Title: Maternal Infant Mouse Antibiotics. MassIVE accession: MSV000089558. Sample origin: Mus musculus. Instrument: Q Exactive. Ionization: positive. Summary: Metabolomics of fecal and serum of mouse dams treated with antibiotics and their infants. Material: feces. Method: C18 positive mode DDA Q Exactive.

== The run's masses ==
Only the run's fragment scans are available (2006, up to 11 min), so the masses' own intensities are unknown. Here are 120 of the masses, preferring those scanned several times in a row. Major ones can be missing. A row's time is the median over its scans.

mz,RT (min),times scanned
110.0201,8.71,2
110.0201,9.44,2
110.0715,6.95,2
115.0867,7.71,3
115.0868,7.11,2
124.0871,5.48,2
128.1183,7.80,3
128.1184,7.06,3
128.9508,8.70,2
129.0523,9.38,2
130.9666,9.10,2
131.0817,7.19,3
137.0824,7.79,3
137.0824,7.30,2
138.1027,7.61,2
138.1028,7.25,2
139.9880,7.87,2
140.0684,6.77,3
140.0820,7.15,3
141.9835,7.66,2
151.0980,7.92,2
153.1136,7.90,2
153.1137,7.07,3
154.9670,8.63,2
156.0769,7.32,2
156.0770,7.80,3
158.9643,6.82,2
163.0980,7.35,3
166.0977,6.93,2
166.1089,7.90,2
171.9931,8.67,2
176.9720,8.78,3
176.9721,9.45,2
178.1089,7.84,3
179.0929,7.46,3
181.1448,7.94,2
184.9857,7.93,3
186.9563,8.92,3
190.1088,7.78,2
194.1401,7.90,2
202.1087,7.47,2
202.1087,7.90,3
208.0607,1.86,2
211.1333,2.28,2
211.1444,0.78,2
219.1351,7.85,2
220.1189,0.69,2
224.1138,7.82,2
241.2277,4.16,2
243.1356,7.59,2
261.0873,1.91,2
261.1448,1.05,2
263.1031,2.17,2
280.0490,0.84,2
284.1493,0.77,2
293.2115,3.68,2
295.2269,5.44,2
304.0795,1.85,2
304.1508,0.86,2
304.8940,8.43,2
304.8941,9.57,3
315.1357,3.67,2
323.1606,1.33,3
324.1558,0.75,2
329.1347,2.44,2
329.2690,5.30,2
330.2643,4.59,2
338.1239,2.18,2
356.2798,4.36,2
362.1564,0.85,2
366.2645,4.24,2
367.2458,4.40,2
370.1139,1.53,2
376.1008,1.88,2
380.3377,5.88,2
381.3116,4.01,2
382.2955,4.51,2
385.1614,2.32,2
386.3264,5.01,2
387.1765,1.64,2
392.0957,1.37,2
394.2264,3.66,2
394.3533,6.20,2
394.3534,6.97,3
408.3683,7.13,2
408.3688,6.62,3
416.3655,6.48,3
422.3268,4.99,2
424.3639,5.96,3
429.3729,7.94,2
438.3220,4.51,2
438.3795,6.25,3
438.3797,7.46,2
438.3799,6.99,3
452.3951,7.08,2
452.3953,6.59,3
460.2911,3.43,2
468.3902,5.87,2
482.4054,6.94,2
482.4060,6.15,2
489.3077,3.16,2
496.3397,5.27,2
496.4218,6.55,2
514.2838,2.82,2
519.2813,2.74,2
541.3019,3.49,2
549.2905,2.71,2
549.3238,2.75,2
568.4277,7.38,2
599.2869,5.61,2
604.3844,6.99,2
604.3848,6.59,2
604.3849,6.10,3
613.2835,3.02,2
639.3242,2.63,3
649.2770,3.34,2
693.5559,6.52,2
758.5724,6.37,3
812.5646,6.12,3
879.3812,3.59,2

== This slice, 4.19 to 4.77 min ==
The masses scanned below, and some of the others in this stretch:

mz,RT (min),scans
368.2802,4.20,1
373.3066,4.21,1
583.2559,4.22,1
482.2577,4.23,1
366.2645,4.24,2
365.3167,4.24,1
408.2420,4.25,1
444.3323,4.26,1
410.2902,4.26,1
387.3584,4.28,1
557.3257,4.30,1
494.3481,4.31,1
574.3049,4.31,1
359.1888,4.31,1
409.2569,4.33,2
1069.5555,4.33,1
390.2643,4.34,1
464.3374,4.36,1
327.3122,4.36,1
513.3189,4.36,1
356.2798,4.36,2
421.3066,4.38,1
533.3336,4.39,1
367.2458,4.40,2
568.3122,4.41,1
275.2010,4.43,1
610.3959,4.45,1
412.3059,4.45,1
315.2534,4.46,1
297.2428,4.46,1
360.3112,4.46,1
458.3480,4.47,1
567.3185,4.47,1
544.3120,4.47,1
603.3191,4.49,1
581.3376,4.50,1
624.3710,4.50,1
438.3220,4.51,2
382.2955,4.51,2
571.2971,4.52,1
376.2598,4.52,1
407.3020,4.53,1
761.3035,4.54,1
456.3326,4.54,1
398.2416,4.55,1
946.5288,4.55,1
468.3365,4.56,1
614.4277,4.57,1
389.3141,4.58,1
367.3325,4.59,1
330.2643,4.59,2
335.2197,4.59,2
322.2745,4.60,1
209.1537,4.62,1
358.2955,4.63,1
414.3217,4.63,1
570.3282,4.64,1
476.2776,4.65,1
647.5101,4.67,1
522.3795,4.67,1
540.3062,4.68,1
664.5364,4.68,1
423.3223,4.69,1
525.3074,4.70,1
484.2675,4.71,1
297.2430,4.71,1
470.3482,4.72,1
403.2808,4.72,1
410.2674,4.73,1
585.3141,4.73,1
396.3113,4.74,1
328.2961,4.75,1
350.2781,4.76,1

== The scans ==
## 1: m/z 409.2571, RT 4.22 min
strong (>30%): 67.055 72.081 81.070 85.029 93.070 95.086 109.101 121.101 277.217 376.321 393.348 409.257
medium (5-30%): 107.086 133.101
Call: Fragments with one fitting formula: 133.101 C10H13+, 121.101 C9H13+, 109.101 C8H13+, 107.086 C8H11+, 95.086 C7H11+, 93.070 C7H9+, 85.029 C4H5O2+, 81.070 C6H9+, 72.081 C4H10N+, 67.055 C5H7+.

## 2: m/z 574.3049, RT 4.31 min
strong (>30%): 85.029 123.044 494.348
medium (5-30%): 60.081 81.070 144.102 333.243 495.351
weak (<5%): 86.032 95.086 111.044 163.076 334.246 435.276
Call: C28H48NO9S+; most likely C28H47NO9S as [M+H]+. No structure assigned.
Chance of each structure for C28H47NO9S [M+H]+:
C[N+](C)(C)CC(CC(=O)[O-])OC(=O)CCCCCCCCCCCCCCc1cc(O)cc(OS(=O)(=O)O)c1 (in silico) (0.22)
other (0.78)
Peak assignments:
60.081: C3H10N+
81.070: C6H9+
85.029: C4H5O2+
95.086: C7H11+
123.044: C7H7O2+
144.102: C7H14NO2+
333.243: C21H33O3+
494.348: C28H48NO6+ loss of SO3

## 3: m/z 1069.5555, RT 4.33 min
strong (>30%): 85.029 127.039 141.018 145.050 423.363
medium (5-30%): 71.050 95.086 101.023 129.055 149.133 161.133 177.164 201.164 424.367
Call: Likely Soyasaponin bg, CC1=C(O)C(=O)CC(OC2CC(C)(C)CC3C4=CCC5C6(C)CCC(OC7OC(C(=O)O)C(O)C(O)C7OC7OC(CO)C(O)C(O)C7OC7OC(C)C(O)C(O)C7O)C(C)(CO)C6CCC5(C)C4(C)CCC23C)O1 or a close isomer (C54H84O21, [M+H]+).
Chance of each structure:
Soyasaponin bg, CC1=C(O)C(=O)CC(OC2CC(C)(C)CC3C4=CCC5C6(C)CCC(OC7OC(C(=O)O)C(O)C(O)C7OC7OC(CO)C(O)C(O)C7OC7OC(C)C(O)C(O)C7O)C(C)(CO)C6CCC5(C)C4(C)CCC23C)O1 as [M+H]+ (0.21)
Primulic acid, CC1OC(OC2C(OC3CCC4(C)C(CCC5(C)C4CC=C4C6CC(C)(C)CCC6(CO)C(O)CC45C)C3(C)C)OC(C(=O)O)C(OC3OC(COC4OC(CO)C(O)C(O)C4O)C(O)C(O)C3O)C2O)C(O)C(O)C1O as [M+H-2H2O]+ (0.03)
other (0.76)
Peak assignments:
71.050: C4H7O+
85.029: C4H5O2+
95.086: C7H11+
101.023: C4H5O3+
127.039: C6H7O3+
129.055: C6H9O3+
141.018: C6H5O4+
145.050: C6H9O4+
149.133: C11H17+
161.133: C12H17+
177.164: C13H21+
201.164: C15H21+
423.363: C30H47O+

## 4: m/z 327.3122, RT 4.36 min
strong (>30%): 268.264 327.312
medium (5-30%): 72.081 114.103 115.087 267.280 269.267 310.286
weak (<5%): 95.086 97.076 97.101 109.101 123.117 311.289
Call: Level 3: related to the [M+H]+ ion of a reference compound, CCCCCCCCCCCCCCC(=O)NCCCCN=C(N)N, with -C2H4 (-28.0313 Da). (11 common, 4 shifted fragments) Likely C18H38N4O, observed as [M+H]+. Likely change: C2H4 fewer (chain two carbons shorter). The link is tentative.
Peak assignments:
72.081: C4H10N+
95.086: C7H11+
97.076: C5H9N2+
109.101: C8H13+
114.103: C5H12N3+
115.087: C5H11N2O+
123.117: C9H15+
267.280: C17H35N2+ loss of CH4N2O
268.264: C17H34NO+ loss of CH5N3
310.286: C18H36N3O+ loss of NH3
327.312: precursor

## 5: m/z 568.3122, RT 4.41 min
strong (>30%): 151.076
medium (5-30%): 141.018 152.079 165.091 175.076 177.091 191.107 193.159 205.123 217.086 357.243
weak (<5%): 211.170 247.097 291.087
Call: C29H46NO10+; most likely C29H42O10 as [M+NH4]+. No structure assigned.
Peak assignments:
141.018: C6H5O4+
151.076: C9H11O2+
165.091: C10H13O2+
175.076: C11H11O2+
177.091: C11H13O2+
191.107: C12H15O2+
193.159: C13H21O+
205.123: C13H17O2+
211.170: C13H23O2+
217.086: C13H13O3+
247.097: C14H15O4+
291.087: C15H15O6+
357.243: C23H33O3+

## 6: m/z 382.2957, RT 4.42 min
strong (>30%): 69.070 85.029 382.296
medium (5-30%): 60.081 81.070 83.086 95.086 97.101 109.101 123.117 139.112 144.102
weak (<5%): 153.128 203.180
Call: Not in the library, but it fragments like CAR 18:2 offset by -42.0470 = -C3H6. (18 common, 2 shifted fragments) So [M+H]+ of C22H39NO4. Most simply C3H6 fewer (shorter chain), position undetermined. Treat the relationship as a lead only.
Peak assignments:
60.081: C3H10N+
69.070: C5H9+
81.070: C6H9+
83.086: C6H11+
85.029: C4H5O2+
95.086: C7H11+
97.101: C7H13+
109.101: C8H13+
123.117: C9H15+
144.102: C7H14NO2+
203.180: C15H23+
382.296: precursor

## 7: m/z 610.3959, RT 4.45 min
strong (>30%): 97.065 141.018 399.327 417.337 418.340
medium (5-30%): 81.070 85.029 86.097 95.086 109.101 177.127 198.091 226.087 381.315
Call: The ion is C33H56NO9+.
Peak assignments:
81.070: C6H9+
85.029: C4H5O2+
95.086: C7H11+
97.065: C6H9O+
109.101: C8H13+
141.018: C6H5O4+
177.127: C12H17O+
198.091: C13H12NO+
226.087: C14H12NO2+
381.315: C27H41O+
399.327: C27H43O2+
417.337: C27H45O3+

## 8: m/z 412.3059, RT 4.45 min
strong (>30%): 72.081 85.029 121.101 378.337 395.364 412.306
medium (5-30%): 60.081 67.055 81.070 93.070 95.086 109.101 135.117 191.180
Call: The ion is C23H42NO5+. This scan alone may not settle the call.
Peak assignments:
60.081: C3H10N+
67.055: C5H7+
72.081: C4H10N+
81.070: C6H9+
85.029: C4H5O2+
93.070: C7H9+
95.086: C7H11+
109.101: C8H13+
121.101: C9H13+
135.117: C10H15+
191.180: C14H23+
412.306: precursor

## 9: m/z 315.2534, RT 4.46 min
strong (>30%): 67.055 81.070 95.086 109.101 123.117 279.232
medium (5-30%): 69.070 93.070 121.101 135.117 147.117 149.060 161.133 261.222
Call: C18H35O4+; most likely C18H34O4 as [M+H]+. No structure assigned.
Chance of each structure for C18H34O4 [M+H]+:
18-hydroxy-(9,10)-epoxy-octadecanoate, O=C(O)CCCCCCCC1OC1CCCCCCCCO (0.10)
other (0.90)
Peak assignments:
67.055: C5H7+
69.070: C5H9+
81.070: C6H9+
93.070: C7H9+
95.086: C7H11+
109.101: C8H13+
121.101: C9H13+
123.117: C9H15+
135.117: C10H15+
147.117: C11H15+
161.133: C12H17+
261.222: C18H29O+ loss of 3 H2O
279.232: C18H31O2+ loss of 2 H2O

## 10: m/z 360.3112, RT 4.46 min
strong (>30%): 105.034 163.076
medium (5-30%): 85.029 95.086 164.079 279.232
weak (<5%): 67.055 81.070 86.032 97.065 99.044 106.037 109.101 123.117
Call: Best ion formula, uncertain: C20H42NO4+. This spectrum alone may not be enough to confirm it.

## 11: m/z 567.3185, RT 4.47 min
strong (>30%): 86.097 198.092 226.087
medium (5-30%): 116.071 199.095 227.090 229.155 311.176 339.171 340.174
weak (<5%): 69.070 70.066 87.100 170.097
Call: Fragments with one fitting formula: 116.071 C5H10NO2+, 86.097 C5H12N+. Possible markers: 86.097 (leucine or isoleucine immonium). Formula candidates: C31H43N4O6+, score 0.22.

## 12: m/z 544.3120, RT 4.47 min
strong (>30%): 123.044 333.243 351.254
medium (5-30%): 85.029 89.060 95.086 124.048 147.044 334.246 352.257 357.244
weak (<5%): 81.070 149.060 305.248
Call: C27H46NO10+; most likely C27H42O10 as [M+NH4]+. No structure assigned.
Chance of each structure for C27H42O10 [M+NH4]+:
O=C(O)CCCCCCCCCCCCCCc1cc(O)cc(OC2OC(C(=O)O)C(O)C(O)C2O)c1 (in silico) (0.15)
other (0.85)
Peak assignments:
81.070: C6H9+
85.029: C4H5O2+
89.060: C4H9O2+
95.086: C7H11+
123.044: C7H7O2+
147.044: C9H7O2+
149.060: C9H9O2+
305.248: C20H33O2+
333.243: C21H33O3+
351.254: C21H35O4+

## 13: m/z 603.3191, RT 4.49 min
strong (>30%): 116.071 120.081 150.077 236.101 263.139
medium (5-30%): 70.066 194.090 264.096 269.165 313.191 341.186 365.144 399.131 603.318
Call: Fragments with one fitting formula: 150.077 C5H12NO4+, 120.081 C8H10N+, 116.071 C5H10NO2+, 70.066 C4H8N+. Possible markers: 120.081 (phenylalanine immonium), 70.066 (proline immonium).

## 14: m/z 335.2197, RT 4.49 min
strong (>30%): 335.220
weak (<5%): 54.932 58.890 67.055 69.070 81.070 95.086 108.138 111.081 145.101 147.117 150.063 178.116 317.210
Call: Best ion formula, uncertain: C18H32NaO4+.
Peak assignments:
67.055: C5H7+
69.070: C5H9+
81.070: C6H9+
95.086: C7H11+
111.081: C7H11O+
145.101: C11H13+
147.117: C11H15+
317.210: C18H30NaO3+ loss of H2O
335.220: precursor

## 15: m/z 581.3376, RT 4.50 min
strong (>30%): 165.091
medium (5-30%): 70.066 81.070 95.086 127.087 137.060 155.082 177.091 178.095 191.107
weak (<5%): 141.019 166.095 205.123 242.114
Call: Formula candidates: C29H49N4O6S+, score 0.54; C37H45N2O4+, score 0.40. The first would be C29H48N4O6S as [M+H]+. If C29H49N4O6S+: assigned ions: 242.114 C10H16N3O4+, 191.107 C12H15O2+, 177.091 C11H13O2+, 165.091 C10H13O2+, 155.082 C7H11N2O2+, 141.019 C6H5O4+, 137.060 C8H9O2+, 127.087 C6H11N2O+, 95.086 C7H11+, 81.070 C6H9+, 70.066 C4H8N+.

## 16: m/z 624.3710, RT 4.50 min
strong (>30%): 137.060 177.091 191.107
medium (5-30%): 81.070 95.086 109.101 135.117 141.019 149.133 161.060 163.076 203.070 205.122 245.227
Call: Formula candidates: C28H54N3O12+, score 0.83. If C28H54N3O12+: assigned ions: 245.227 C18H29+, 205.122 C13H17O2+, 203.070 C12H11O3+, 191.107 C12H15O2+, 177.091 C11H13O2+, 163.076 C10H11O2+, 161.060 C10H9O2+, 149.133 C11H17+, 141.019 C6H5O4+, 137.060 C8H9O2+, 135.117 C10H15+, 109.101 C8H13+, 95.086 C7H11+, 81.070 C6H9+.

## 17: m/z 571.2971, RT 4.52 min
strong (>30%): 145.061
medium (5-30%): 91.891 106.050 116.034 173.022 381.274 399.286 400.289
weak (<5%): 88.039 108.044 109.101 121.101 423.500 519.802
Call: Best ion formula, uncertain: C24H48N2O11P+.
Peak assignments:
88.039: C3H6NO2+
106.050: C3H8NO3+
108.044: C6H6NO+
109.101: C8H13+
116.034: C4H6NO3+
121.101: C9H13+
145.061: C5H9N2O3+
173.022: C3H10O6P+
399.286: C21H39N2O5+

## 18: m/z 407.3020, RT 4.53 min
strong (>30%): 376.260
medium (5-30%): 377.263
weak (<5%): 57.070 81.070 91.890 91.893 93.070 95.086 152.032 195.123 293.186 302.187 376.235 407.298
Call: Neutral losses: CH5N to 376.260. Formula candidates: C22H39N4O3+, score 0.23.

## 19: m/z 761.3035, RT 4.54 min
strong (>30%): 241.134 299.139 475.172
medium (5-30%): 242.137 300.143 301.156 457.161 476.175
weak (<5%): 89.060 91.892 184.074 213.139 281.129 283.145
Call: C39H45N4O12+; most likely C39H44N4O12 as [M+H]+. No structure assigned. Likely class: Tetrapyrroles and derivatives.
Chance of each structure for C39H44N4O12 [M+H]+:
Bilirubin glucuronide, C=CC1=C(C)C(=Cc2[nH]c(Cc3[nH]c(C=C4NC(=O)C(C)=C4C=C)c(C)c3CCC(=O)O)c(CCC(=O)OC3OC(C(=O)O)C(O)C(O)C3O)c2C)NC1=O (0.25)
mono(glucosyluronic acid)bilirubin, C=CC1=C(C)C(=Cc2[nH]c(Cc3[nH]c(C=C4NC(=O)C(C)=C4C=C)c(C)c3CCC(=O)OC3OC(C(=O)O)C(O)C(O)C3O)c(CCC(=O)O)c2C)NC1=O (0.21)
C=CC1=C(C)C(=Cc2[nH]c(Cc3[nH]c(C=C4NC(=O)C(C)=C4C=C)c(C)c3CCC(=O)O)c(CCC(=O)OC3C(O)OC(C(=O)O)C(O)C3O)c2C)NC1=O (0.06)
other (0.48)
Peak assignments:
241.134: C15H17N2O+
281.129: C17H17N2O2+
299.139: C17H19N2O3+
301.156: C17H21N2O3+
457.161: C23H25N2O8+
475.172: C23H27N2O9+

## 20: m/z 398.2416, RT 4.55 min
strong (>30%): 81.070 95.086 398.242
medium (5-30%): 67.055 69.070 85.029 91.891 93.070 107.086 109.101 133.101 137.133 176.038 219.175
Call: Fragments with one fitting formula: 137.133 C10H17+, 133.101 C10H13+, 109.101 C8H13+, 107.086 C8H11+, 95.086 C7H11+, 93.070 C7H9+, 85.029 C4H5O2+, 81.070 C6H9+, 69.070 C5H9+, 67.055 C5H7+.

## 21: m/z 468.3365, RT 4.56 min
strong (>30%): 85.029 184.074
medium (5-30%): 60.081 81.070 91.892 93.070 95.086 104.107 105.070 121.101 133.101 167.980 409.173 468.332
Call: Fragments with one fitting formula: 133.101 C10H13+, 121.101 C9H13+, 105.070 C8H9+, 104.107 C5H14NO+, 95.086 C7H11+, 93.070 C7H9+, 85.029 C4H5O2+, 81.070 C6H9+, 60.081 C3H10N+. Possible markers: 104.107 (choline), 85.029 (the acylcarnitine marker).

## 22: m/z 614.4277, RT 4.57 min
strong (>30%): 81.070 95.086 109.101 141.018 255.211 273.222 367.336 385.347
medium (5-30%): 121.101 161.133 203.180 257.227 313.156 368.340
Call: C33H60NO9+; most likely C33H56O9 as [M+NH4]+. No structure assigned.
Peak assignments:
81.070: C6H9+
95.086: C7H11+
109.101: C8H13+
121.101: C9H13+
141.018: C6H5O4+
161.133: C12H17+
203.180: C15H23+
255.211: C19H27+
257.227: C19H29+
273.222: C19H29O+
385.347: C27H45O+

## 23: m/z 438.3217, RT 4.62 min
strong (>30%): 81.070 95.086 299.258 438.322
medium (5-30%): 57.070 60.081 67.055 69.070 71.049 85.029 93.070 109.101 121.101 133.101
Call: Best ion formula, uncertain: C25H44NO5+.
Peak assignments:
57.070: C4H9+
67.055: C5H7+
69.070: C5H9+
71.049: C4H7O+
81.070: C6H9+
85.029: C4H5O2+
93.070: C7H9+
95.086: C7H11+
109.101: C8H13+
121.101: C9H13+
133.101: C10H13+
299.258: C18H35O3+
438.322: precursor

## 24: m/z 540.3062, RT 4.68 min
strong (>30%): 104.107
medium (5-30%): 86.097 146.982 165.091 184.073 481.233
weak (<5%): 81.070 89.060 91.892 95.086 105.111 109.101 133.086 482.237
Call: Tentatively the lipid LPC 18:3 (C26H48NO7P, [M+Na]+).
Peak assignments:
86.097: C5H12N+
104.107: C5H14NO+
146.982: C2H5NaO4P+
165.091: C10H13O2+
481.233: C23H39NaO7P+ loss of C3H9N

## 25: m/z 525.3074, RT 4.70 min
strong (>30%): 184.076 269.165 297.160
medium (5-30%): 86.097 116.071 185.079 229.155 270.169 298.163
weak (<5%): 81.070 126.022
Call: Fragments with one fitting formula: 116.071 C5H10NO2+, 86.097 C5H12N+. Formula candidates: C29H41N4O5+, score 0.21.

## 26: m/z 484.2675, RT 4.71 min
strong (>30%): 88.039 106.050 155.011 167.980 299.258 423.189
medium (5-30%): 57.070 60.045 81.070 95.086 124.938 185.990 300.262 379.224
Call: Tentatively the lipid LPS 15:0 (C21H42NO9P, [M+H]+).
Peak assignments:
57.070: C4H9+
60.045: C2H6NO+
81.070: C6H9+
88.039: C3H6NO2+
95.086: C7H11+
106.050: C3H8NO3+
155.011: C3H8O5P+
299.258: C18H35O3+
379.224: C18H36O6P+

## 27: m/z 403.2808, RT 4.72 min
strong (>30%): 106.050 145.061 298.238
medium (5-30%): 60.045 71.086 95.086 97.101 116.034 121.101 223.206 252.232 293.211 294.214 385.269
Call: C20H39N2O6+; most likely C20H38N2O6 as [M+H]+. No structure assigned.
Chance of each structure for C20H38N2O6 [M+H]+:
CC(C)CCCCCCCCCC(O)CC(=O)NCC(=O)NC(CO)C(=O)O (in silico) (0.12)
CCCCCCCCCCCCC(O)CC(=O)NCC(=O)NC(CO)C(=O)O (in silico) (0.06)
other (0.82)
Peak assignments:
60.045: C2H6NO+
71.086: C5H11+
95.086: C7H11+
97.101: C7H13+
106.050: C3H8NO3+
116.034: C4H6NO3+
121.101: C9H13+
145.061: C5H9N2O3+
223.206: C15H27O+
252.232: C16H30NO+
293.211: C18H29O3+
298.238: C17H32NO3+
385.269: C20H37N2O5+ loss of H2O

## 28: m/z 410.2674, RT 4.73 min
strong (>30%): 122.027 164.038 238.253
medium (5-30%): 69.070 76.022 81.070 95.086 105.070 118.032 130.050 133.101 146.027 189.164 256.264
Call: Likely the lipid LPE O-14:1 (C19H40NO6P, [M+H]+). This scan alone may not settle the call.
Peak assignments:
69.070: C5H9+
81.070: C6H9+
95.086: C7H11+
105.070: C8H9+
130.050: C5H8NO3+
133.101: C10H13+
189.164: C14H21+
238.253: C16H32N+
256.264: C16H34NO+

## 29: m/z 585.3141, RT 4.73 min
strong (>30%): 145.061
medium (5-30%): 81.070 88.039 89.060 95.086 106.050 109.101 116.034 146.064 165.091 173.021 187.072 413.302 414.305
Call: Best ion formula, uncertain: C25H50N2O11P+.
Chance of each structure for C25H49N2O11P [M+H]+:
CC(C)CCCCCCCCCCCC(O)CC(=O)NCC(=O)NC(COP(=O)(O)OCC(O)CO)C(=O)O (in silico) (0.15)
other (0.85)
Peak assignments:
81.070: C6H9+
88.039: C3H6NO2+
89.060: C4H9O2+
95.086: C7H11+
106.050: C3H8NO3+
109.101: C8H13+
116.034: C4H6NO3+
145.061: C5H9N2O3+
165.091: C10H13O2+
173.021: C3H10O6P+
187.072: C7H11N2O4+
413.302: C22H41N2O5+

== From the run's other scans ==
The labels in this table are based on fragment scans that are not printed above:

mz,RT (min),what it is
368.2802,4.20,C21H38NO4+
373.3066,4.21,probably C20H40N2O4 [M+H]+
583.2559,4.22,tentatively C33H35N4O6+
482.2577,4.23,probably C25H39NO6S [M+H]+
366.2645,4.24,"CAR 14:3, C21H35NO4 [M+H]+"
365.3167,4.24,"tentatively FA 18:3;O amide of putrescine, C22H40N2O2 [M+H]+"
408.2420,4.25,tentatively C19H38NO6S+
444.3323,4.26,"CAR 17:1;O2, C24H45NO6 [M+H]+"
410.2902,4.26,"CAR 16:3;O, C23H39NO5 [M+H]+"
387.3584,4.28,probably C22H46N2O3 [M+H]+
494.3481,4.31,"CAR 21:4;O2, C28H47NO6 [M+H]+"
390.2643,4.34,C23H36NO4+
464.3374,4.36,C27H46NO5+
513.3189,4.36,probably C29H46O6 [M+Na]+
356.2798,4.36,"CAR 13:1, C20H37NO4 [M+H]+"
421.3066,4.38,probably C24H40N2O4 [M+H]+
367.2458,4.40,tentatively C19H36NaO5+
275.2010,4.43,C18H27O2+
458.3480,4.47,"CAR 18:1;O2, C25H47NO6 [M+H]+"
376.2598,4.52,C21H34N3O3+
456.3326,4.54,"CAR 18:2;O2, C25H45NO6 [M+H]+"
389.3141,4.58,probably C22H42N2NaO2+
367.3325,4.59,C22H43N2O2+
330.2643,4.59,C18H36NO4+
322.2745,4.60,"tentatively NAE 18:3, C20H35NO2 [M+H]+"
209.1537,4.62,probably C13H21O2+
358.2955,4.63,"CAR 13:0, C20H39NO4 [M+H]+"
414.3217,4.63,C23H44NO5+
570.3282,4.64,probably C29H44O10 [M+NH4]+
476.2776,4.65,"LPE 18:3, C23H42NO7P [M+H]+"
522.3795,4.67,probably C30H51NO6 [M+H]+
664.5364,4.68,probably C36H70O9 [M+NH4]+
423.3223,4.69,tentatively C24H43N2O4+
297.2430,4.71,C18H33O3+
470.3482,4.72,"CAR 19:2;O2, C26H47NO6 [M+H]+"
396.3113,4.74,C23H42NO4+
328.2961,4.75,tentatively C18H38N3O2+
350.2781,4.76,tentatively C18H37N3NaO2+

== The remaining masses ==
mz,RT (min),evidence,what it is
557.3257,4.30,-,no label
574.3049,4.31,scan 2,probably C28H47NO9S [M+H]+
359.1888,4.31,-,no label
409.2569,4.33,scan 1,no label
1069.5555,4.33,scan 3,"likely Soyasaponin bg or an isomer, C54H84O21 [M+H]+"
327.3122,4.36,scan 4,probably C18H38N4O [M+H]+
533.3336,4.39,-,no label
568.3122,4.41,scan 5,probably C29H42O10 [M+NH4]+
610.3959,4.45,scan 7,C33H56NO9+
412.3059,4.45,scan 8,probably C23H42NO5+
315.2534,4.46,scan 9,probably C18H34O4 [M+H]+
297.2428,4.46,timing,probably [M+H-H2O]+ of the molecule that gives 315.2534 (C18H34O4)
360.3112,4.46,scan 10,tentatively C20H42NO4+
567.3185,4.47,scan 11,no label
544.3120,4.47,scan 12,probably C27H42O10 [M+NH4]+
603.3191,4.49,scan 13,no label
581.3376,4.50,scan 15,no label
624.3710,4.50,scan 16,no label
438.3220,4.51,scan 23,tentatively C25H44NO5+
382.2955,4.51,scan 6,probably C22H39NO4 [M+H]+
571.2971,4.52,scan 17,tentatively C24H48N2O11P+
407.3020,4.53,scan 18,no label
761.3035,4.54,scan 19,probably C39H44N4O12 [M+H]+
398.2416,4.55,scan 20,no label
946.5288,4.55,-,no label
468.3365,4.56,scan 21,no label
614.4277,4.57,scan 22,probably C33H56O9 [M+NH4]+
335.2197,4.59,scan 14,tentatively C18H32NaO4+
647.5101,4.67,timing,probably [M+H]+ of the molecule that gives 664.5364 (C36H70O9)
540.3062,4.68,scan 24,"tentatively LPC 18:3, C26H48NO7P [M+Na]+"
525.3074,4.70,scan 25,no label
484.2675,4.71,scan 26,"tentatively LPS 15:0, C21H42NO9P [M+H]+"
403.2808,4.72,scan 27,probably C20H38N2O6 [M+H]+
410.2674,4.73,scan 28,"likely LPE O-14:1, C19H40NO6P [M+H]+"
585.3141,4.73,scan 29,tentatively C25H50N2O11P+

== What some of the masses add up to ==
- At 4.46 min, 2 masses probably come from one molecule, C18H34O4: 315.2534 [M+H]+ and 297.2428 [M+H-H2O]+.
- At 4.68 min, 2 masses probably come from one molecule, C36H70O9: 664.5364 [M+NH4]+ and 647.5101 [M+H]+.